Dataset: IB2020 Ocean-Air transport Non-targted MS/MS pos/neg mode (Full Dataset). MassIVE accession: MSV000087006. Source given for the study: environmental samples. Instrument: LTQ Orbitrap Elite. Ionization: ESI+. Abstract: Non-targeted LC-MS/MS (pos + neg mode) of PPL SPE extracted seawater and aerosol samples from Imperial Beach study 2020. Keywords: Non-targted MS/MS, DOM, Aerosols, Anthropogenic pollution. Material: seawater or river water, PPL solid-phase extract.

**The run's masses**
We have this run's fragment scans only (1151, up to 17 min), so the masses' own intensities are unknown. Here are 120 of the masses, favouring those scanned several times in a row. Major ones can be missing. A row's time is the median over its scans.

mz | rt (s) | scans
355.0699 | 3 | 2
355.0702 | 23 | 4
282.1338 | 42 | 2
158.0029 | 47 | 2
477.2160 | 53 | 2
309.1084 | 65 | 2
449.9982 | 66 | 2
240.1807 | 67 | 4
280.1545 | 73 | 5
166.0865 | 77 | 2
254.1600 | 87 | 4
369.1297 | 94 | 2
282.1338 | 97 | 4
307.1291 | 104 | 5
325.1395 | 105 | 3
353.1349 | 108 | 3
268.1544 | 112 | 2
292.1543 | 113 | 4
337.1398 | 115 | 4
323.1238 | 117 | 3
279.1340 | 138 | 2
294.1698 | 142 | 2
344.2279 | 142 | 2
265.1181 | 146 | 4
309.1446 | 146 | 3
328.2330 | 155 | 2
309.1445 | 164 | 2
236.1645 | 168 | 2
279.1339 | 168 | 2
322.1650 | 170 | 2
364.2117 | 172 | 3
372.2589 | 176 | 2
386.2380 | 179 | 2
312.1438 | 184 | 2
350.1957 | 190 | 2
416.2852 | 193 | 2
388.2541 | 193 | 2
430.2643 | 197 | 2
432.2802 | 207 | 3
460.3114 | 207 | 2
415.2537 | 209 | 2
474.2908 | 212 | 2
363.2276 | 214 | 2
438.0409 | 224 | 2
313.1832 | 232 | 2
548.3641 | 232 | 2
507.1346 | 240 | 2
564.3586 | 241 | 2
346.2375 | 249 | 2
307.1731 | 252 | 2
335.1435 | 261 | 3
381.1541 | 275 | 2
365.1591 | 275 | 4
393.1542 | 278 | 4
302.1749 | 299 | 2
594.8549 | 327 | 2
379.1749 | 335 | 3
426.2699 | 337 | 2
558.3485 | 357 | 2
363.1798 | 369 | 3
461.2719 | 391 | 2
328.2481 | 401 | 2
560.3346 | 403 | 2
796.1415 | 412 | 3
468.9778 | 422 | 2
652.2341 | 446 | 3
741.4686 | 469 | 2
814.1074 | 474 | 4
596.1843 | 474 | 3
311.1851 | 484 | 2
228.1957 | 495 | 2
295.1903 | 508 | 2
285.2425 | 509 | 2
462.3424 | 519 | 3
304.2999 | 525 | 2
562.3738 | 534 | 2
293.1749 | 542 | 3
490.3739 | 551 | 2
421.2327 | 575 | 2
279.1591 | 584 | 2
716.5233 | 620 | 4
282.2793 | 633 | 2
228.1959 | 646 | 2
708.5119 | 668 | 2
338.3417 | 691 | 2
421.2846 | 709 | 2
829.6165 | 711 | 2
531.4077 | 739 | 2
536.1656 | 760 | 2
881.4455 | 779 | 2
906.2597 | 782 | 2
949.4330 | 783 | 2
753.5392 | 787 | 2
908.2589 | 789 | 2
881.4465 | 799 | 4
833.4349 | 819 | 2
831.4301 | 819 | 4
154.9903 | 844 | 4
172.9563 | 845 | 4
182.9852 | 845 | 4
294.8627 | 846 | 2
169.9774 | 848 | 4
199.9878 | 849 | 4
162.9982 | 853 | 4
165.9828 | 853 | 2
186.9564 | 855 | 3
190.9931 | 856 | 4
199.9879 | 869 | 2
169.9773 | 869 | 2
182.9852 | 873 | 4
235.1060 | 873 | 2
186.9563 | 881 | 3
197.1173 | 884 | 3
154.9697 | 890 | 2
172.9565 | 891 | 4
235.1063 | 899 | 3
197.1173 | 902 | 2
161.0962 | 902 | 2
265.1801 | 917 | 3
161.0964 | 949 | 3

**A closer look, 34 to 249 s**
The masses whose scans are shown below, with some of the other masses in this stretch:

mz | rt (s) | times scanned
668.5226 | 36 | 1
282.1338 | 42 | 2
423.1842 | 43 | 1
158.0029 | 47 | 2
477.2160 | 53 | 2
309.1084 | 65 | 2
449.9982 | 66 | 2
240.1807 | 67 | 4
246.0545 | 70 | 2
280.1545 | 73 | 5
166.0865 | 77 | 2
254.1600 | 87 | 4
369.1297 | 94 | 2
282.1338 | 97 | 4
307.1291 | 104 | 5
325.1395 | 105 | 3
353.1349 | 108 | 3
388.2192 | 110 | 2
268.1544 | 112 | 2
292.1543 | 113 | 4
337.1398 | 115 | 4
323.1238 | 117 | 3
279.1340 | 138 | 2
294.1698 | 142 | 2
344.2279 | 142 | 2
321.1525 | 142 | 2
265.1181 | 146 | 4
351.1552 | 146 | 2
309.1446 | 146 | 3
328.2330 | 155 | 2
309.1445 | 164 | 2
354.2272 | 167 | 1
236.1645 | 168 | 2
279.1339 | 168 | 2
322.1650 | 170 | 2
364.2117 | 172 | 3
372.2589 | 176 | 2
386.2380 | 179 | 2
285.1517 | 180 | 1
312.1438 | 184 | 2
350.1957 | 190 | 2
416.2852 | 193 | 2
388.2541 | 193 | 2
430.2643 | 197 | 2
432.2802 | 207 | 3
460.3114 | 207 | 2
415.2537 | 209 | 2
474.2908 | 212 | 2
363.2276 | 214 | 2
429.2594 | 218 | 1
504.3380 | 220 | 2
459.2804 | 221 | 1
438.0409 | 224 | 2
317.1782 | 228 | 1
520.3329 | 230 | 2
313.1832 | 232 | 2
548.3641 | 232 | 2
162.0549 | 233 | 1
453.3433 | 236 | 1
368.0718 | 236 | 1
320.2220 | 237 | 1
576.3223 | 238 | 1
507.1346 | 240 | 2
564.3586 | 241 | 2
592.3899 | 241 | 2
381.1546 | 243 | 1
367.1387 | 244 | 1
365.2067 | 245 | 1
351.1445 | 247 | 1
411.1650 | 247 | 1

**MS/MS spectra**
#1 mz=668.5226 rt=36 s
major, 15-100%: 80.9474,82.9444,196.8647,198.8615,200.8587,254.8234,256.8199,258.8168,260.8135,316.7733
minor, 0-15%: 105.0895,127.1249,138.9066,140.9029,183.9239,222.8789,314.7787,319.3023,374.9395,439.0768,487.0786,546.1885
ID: Reads as inorganic or metal-containing ion.

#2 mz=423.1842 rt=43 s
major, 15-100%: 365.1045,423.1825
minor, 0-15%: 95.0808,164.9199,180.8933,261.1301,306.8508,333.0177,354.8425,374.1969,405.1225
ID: Neutral losses: C6H10O5 to 261.1301. Formula candidates: C22H31O6S+ 0.09.

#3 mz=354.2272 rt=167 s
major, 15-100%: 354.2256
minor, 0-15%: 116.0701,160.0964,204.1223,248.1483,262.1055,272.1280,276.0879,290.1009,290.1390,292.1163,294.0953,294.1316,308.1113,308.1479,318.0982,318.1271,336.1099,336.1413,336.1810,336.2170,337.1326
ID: Small ions: 160.0964 C7H14NO3+, 116.0701 C5H10NO2+.

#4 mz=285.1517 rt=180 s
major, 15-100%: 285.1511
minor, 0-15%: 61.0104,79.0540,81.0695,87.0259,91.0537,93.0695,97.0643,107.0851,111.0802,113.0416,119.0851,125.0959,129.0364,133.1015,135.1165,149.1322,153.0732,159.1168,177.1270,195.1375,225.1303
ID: Neutral losses: C2H4O2 to 225.1303. Formula candidates: C15H25O3S+ 0.85. If C15H25O3S+: fragment formulas: 225.1303 C13H21OS+, 195.1375 C12H19O2+, 177.1270 C12H17O+, 159.1168 C12H15+, 153.0732 C9H13S+, 149.1322 C11H17+, 135.1165 C10H15+, 133.1015 C10H13+, 129.0364 C6H9OS+, 125.0959 C8H13O+, 119.0851 C9H11+, 113.0416 C6H9S+, 111.0802 C7H11O+, 107.0851 C8H11+, 97.0643 C6H9O+, 93.0695 C7H9+, 91.0537 C7H7+, 87.0259 C4H7S+, 81.0695 C6H9+, 79.0540 C6H7+, 61.0104 C2H5S+.

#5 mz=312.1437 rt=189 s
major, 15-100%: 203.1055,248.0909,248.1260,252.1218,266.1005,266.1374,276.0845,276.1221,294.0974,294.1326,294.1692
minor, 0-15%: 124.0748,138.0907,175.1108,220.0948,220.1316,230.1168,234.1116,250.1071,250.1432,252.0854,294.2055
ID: Neutral losses: H2O to 294.1326, 2 H2O to 276.1221, CH2O2 to 266.1374, C2H6O to 266.1005. Small ions: 138.0907 C8H12NO+, 124.0748 C7H10NO+.

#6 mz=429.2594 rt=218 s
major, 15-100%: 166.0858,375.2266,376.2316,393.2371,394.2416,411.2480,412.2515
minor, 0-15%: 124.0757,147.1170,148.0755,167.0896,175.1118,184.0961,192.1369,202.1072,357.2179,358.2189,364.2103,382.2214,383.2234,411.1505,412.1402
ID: Likely formula C21H36N2O7 ([M+H]+, ion C21H37N2O7+).
Peak assignments: 124.0757: C7H10NO+; 147.1170: C11H15+; 148.0755: C9H10NO+; 166.0858: C9H12NO2+; 175.1118: C12H15O+; 184.0961: C9H14NO3+; 192.1369: C12H18NO+; 202.1072: C9H16NO4+; 364.2103: C20H30NO5+; 375.2266: C21H31N2O4+; 376.2316: C18H34NO7+; 382.2214: C20H32NO6+; 393.2371: C21H33N2O5+; 411.2480: C21H35N2O6+

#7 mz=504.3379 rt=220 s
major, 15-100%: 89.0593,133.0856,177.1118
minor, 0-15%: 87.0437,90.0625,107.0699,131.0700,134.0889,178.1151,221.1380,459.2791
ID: Tentatively CCOCCOCCOCCOCCOCCOCCOCCOCCOCCOCCO (C22H46O11, [M+NH4]+). Likely class: Organooxygen compounds.
Chance of each structure for C22H46O11 [M+NH4]+: CCOCCOCCOCCOCCOCCOCCOCCOCCOCCOCCO, p=0.64; OCCOCCOCCOCCOCCCCOCCOCCOCCOCCOCCO, p=0.03; something else, p=0.33
Peak assignments: 87.0437: C4H7O2+; 89.0593: C4H9O2+; 107.0699: C4H11O3+; 133.0856: C6H13O3+; 177.1118: C8H17O4+

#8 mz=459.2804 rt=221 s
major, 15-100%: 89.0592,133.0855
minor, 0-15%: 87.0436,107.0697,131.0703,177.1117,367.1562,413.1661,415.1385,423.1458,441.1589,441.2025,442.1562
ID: Likely decaethylene glycol, OCCOCCOCCOCCOCCOCCOCCOCCOCCOCCO (C20H42O11, [M+H]+).
Chance of each structure for C20H42O11 [M+H]+: decaethylene glycol, OCCOCCOCCOCCOCCOCCOCCOCCOCCOCCO, p=0.70; something else, p=0.30
Peak assignments: 87.0436: C4H7O2+; 89.0592: C4H9O2+; 107.0697: C4H11O3+; 133.0855: C6H13O3+; 177.1117: C8H17O4+

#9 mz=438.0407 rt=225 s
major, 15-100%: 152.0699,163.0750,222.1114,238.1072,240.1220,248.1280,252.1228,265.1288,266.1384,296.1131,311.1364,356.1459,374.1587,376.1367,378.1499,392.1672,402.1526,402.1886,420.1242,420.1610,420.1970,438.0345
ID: Small ions: 152.0699 C8H10NO2+.

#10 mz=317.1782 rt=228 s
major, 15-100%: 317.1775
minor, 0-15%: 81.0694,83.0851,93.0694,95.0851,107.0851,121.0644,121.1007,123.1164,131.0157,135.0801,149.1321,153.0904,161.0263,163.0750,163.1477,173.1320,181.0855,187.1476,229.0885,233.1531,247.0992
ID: Ion formula probably C16H29O4S+. This ion alone may not settle the call.
Peak assignments: 81.0694: C6H9+; 83.0851: C6H11+; 93.0694: C7H9+; 95.0851: C7H11+; 107.0851: C8H11+; 121.0644: C8H9O+; 121.1007: C9H13+; 123.1164: C9H15+; 131.0157: C5H7O2S+; 135.0801: C9H11O+; 149.1321: C11H17+; 153.0904: C9H13O2+; 161.0263: C6H9O3S+; 163.0750: C10H11O2+; 163.1477: C12H19+; 173.1320: C13H17+; 181.0855: C10H13O3+; 187.1476: C14H19+; 229.0885: C11H17O3S+; 233.1531: C15H21O2+; 247.0992: C11H19O4S+; 317.1775: C16H29O4S+ (precursor)

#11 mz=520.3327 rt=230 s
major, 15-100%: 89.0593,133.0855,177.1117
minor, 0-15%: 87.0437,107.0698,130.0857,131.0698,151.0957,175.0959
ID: undecaethylene glycol, C22H46O12, [M+NH4]+, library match (level 2). SMILES OCCOCCOCCOCCOCCOCCOCCOCCOCCOCCOCCO.
Peak assignments: 87.0437: C4H7O2+; 89.0593: C4H9O2+; 131.0698: C6H11O3+; 133.0855: C6H13O3+; 175.0959: C8H15O4+; 177.1117: C8H17O4+

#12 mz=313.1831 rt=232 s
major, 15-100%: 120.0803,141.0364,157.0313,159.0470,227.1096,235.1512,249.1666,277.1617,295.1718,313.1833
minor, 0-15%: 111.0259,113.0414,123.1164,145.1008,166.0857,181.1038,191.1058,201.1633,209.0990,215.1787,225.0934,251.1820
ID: Neutral losses: H2O to 295.1718, 2 H2O to 277.1617, CH2O2 + H2O to 249.1666. Small ions: 123.1164 C9H15+.

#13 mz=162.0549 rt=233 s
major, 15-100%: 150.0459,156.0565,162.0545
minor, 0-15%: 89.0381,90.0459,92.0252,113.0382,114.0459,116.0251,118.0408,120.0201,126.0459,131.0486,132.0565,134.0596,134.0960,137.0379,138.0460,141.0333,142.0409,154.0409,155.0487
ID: The ion is C9H8NO2+.

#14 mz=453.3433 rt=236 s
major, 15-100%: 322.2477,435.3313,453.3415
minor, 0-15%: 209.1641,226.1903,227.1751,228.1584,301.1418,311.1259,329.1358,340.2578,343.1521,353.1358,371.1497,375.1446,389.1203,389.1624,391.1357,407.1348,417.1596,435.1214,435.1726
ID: Likely formula C24H44N4O4 ([M+H]+, ion C24H45N4O4+). This scan alone may not settle the call.
Peak assignments: 209.1641: C12H21N2O+; 228.1584: C12H22NO3+; 322.2477: C18H32N3O2+; 340.2578: C18H34N3O3+; 435.3313: C24H43N4O3+; 453.3415: C24H45N4O4+ (precursor)

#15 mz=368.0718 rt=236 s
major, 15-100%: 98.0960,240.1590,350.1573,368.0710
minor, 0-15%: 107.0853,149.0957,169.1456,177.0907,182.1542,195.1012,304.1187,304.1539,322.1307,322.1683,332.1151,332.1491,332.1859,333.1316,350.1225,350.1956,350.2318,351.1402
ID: Small ions: 149.0957 C10H13O+, 107.0853 C8H11+, 98.0960 C6H12N+.

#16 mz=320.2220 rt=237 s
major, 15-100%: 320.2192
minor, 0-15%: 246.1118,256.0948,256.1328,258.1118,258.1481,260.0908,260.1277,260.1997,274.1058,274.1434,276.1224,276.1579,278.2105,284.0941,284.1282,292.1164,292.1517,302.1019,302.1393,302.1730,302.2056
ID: Likely formula C19H29NO3 ([M+H]+, ion C19H30NO3+).

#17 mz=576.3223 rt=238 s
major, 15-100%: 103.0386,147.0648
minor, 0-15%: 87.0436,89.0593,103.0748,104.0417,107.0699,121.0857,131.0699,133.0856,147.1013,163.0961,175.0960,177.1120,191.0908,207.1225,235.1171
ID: [M+NH4]+ of C24H46O14; a weak lead is COC(=O)CCOCCOCCOCCOCCOCCOCCOCCOCCOCCOCC(=O)O or something close to it.
Chance of each structure for C24H46O14 [M+NH4]+: COC(=O)CCOCCOCCOCCOCCOCCOCCOCCOCCOCCOCC(=O)O, p=0.27; O=CCOCCOCCOCCOCCOCCOCCOCCOCCOCCOCCOCC(=O)O, p=0.14; CC(=O)OCCOCCOCCOCCOCCOCCOCCOCCOCCOCCOCC(=O)O, p=0.14; COC(=O)COCCOCCOCCOCCOCCOCCOCCOCCOCCOCC(=O)OC, p=0.04; something else, p=0.41
Peak assignments: 87.0436: C4H7O2+; 89.0593: C4H9O2+; 103.0386: C4H7O3+; 103.0748: C5H11O2+; 131.0699: C6H11O3+; 133.0856: C6H13O3+; 147.0648: C6H11O4+; 147.1013: C7H15O3+; 163.0961: C7H15O4+; 177.1120: C8H17O4+; 191.0908: C8H15O5+; 207.1225: C9H19O5+; 235.1171: C10H19O6+

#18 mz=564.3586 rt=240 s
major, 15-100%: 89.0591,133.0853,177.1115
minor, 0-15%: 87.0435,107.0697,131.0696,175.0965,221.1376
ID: [M+NH4]+ of C24H50O13. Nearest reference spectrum dodecaethylene glycol, OCCOCCOCCOCCOCCOCCOCCOCCOCCOCCOCCOCCO; the fit is partial, so an isomer is as likely.
Peak assignments: 87.0435: C4H7O2+; 89.0591: C4H9O2+; 131.0696: C6H11O3+; 133.0853: C6H13O3+; 175.0965: C8H15O4+; 177.1115: C8H17O4+; 221.1376: C10H21O5+

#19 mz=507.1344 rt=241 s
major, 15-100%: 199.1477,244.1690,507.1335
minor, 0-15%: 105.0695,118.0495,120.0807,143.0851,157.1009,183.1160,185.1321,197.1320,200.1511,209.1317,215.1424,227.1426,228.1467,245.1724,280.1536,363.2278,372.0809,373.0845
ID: Small ions: 157.1009 C12H13+, 143.0851 C11H11+, 118.0495 C4H8NO3+.

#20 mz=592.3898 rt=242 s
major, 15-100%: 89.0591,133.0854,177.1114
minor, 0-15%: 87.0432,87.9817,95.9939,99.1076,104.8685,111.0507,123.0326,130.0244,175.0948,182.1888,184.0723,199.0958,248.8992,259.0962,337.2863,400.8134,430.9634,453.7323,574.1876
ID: Likely formula C26H54O13 ([M+NH4]+, ion C26H58NO13+).
Chance of each structure for C26H54O13 [M+NH4]+: CCOCCOCCOCCOCCOCCOCCOCCOCCOCCOCCOCCOCCO, p=0.16; OCCOCCOCCOCCOCCOCCCCOCCOCCOCCOCCOCCOCCO, p=0.09; something else, p=0.75
Peak assignments: 87.0432: C4H7O2+; 89.0591: C4H9O2+; 133.0854: C6H13O3+; 177.1114: C8H17O4+; 182.1888: C12H24N+; 199.0958: C10H15O4+; 259.0962: C15H15O4+

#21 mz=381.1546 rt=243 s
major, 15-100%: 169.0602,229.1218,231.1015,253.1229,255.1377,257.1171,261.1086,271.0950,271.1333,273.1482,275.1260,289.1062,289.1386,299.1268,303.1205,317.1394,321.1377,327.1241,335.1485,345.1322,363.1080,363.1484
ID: Neutral losses: 2 H2O to 345.1322, CH2O2 to 335.1485. Small ions: 169.0602 C7H9N2O3+.

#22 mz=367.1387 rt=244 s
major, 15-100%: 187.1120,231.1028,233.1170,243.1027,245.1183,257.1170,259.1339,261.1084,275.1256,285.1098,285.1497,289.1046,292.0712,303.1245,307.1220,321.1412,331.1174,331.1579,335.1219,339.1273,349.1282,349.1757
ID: Neutral losses: 2 H2O to 331.1174.

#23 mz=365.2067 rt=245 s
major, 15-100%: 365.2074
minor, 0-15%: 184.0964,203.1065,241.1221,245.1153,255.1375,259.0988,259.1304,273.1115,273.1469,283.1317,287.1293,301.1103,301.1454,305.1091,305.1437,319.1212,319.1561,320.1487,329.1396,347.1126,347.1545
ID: Ion formula probably C19H29N2O5+. This ion alone may not settle the call.

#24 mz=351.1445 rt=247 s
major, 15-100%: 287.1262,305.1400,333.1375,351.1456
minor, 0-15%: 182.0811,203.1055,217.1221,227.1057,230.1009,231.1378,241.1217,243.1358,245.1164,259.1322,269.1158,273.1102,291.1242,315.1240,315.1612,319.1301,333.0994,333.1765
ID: Not annotated.

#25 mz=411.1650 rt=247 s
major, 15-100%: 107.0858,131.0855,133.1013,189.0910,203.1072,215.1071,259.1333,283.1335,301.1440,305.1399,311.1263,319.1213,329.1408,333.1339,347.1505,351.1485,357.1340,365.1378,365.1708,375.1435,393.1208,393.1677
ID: Likely formula C20H26O9 ([M+H]+, ion C20H27O9+).

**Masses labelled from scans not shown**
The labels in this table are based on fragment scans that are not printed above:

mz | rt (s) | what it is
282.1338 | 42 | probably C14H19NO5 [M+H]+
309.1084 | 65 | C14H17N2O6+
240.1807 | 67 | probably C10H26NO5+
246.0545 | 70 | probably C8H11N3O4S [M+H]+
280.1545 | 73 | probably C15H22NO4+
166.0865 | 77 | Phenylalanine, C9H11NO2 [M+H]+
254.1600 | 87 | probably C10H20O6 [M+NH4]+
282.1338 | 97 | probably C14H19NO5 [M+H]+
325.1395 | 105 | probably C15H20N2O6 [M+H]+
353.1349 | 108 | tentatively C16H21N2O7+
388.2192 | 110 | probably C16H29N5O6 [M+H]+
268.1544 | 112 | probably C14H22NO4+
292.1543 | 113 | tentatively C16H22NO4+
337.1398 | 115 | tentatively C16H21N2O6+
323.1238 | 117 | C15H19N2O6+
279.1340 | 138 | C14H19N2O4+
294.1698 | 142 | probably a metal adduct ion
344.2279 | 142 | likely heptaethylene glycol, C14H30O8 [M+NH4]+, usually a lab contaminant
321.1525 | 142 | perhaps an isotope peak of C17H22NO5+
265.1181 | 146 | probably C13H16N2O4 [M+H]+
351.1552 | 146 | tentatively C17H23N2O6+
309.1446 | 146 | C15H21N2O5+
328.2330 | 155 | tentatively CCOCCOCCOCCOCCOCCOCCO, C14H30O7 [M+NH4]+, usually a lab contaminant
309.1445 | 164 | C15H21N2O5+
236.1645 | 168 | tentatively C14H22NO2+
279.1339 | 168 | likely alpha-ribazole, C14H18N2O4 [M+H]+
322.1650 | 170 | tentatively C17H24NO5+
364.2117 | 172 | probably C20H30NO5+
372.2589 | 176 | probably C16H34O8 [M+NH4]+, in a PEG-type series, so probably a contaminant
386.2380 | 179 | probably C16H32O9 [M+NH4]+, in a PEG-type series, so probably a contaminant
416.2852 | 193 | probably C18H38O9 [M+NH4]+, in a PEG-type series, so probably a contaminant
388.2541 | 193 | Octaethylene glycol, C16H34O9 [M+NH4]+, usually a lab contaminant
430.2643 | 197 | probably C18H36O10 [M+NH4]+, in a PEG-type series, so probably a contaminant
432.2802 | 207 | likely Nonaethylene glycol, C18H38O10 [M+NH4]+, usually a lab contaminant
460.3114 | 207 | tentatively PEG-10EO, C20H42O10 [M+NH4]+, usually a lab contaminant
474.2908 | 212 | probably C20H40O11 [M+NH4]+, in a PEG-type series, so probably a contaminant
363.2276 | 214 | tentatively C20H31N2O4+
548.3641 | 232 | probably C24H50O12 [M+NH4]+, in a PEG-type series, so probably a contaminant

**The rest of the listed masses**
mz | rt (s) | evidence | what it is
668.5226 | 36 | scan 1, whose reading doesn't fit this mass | unlabelled
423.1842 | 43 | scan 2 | unlabelled
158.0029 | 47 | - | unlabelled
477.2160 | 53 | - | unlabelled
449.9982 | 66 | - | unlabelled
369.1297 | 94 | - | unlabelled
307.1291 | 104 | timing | probably [M+H-H2O]+ of the molecule that gives 325.1395 (C15H20N2O6)
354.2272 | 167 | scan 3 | unlabelled
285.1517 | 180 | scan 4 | unlabelled
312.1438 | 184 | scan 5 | unlabelled
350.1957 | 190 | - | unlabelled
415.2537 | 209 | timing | probably [M+H]+ of the molecule that gives 432.2802 (likely Nonaethylene glycol), usually a lab contaminant
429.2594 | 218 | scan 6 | probably C21H36N2O7 [M+H]+
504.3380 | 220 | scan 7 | tentatively CCOCCOCCOCCOCCOCCOCCOCCOCCOCCOCCO, C22H46O11 [M+NH4]+, usually a lab contaminant
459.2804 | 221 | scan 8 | likely decaethylene glycol, C20H42O11 [M+H]+, usually a lab contaminant
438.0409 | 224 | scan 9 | unlabelled
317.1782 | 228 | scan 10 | tentatively C16H29O4S+
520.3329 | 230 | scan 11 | putatively undecaethylene glycol, C22H46O12 [M+NH4]+, usually a lab contaminant
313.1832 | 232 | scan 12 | unlabelled
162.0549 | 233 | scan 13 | probably C9H8NO2+
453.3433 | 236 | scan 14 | probably C24H44N4O4 [M+H]+
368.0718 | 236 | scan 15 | unlabelled
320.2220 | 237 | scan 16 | probably C19H29NO3 [M+H]+
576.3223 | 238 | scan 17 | tentatively COC(=O)CCOCCOCCOCCOCCOCCOCCOCCOCCOCCOCC(=O)O or an isomer, C24H46O14 [M+NH4]+, usually a lab contaminant
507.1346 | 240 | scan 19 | unlabelled
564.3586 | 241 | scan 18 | tentatively dodecaethylene glycol or an isomer, C24H50O13 [M+NH4]+, usually a lab contaminant
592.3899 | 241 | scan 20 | probably C26H54O13 [M+NH4]+, in a PEG-type series, so probably a contaminant
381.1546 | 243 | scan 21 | unlabelled
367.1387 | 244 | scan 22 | unlabelled
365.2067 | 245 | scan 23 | tentatively C19H29N2O5+
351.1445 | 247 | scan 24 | unlabelled
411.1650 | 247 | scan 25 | probably C20H26O9 [M+H]+

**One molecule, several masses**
- At 105 s, 2 masses probably come from one molecule, C15H20N2O6: 325.1395 [M+H]+ and 307.1291 [M+H-H2O]+.
- At 207 s, 2 masses probably come from one molecule, likely Nonaethylene glycol (C18H38O10), usually a lab contaminant: 432.2802 [M+NH4]+ and 415.2537 [M+H]+.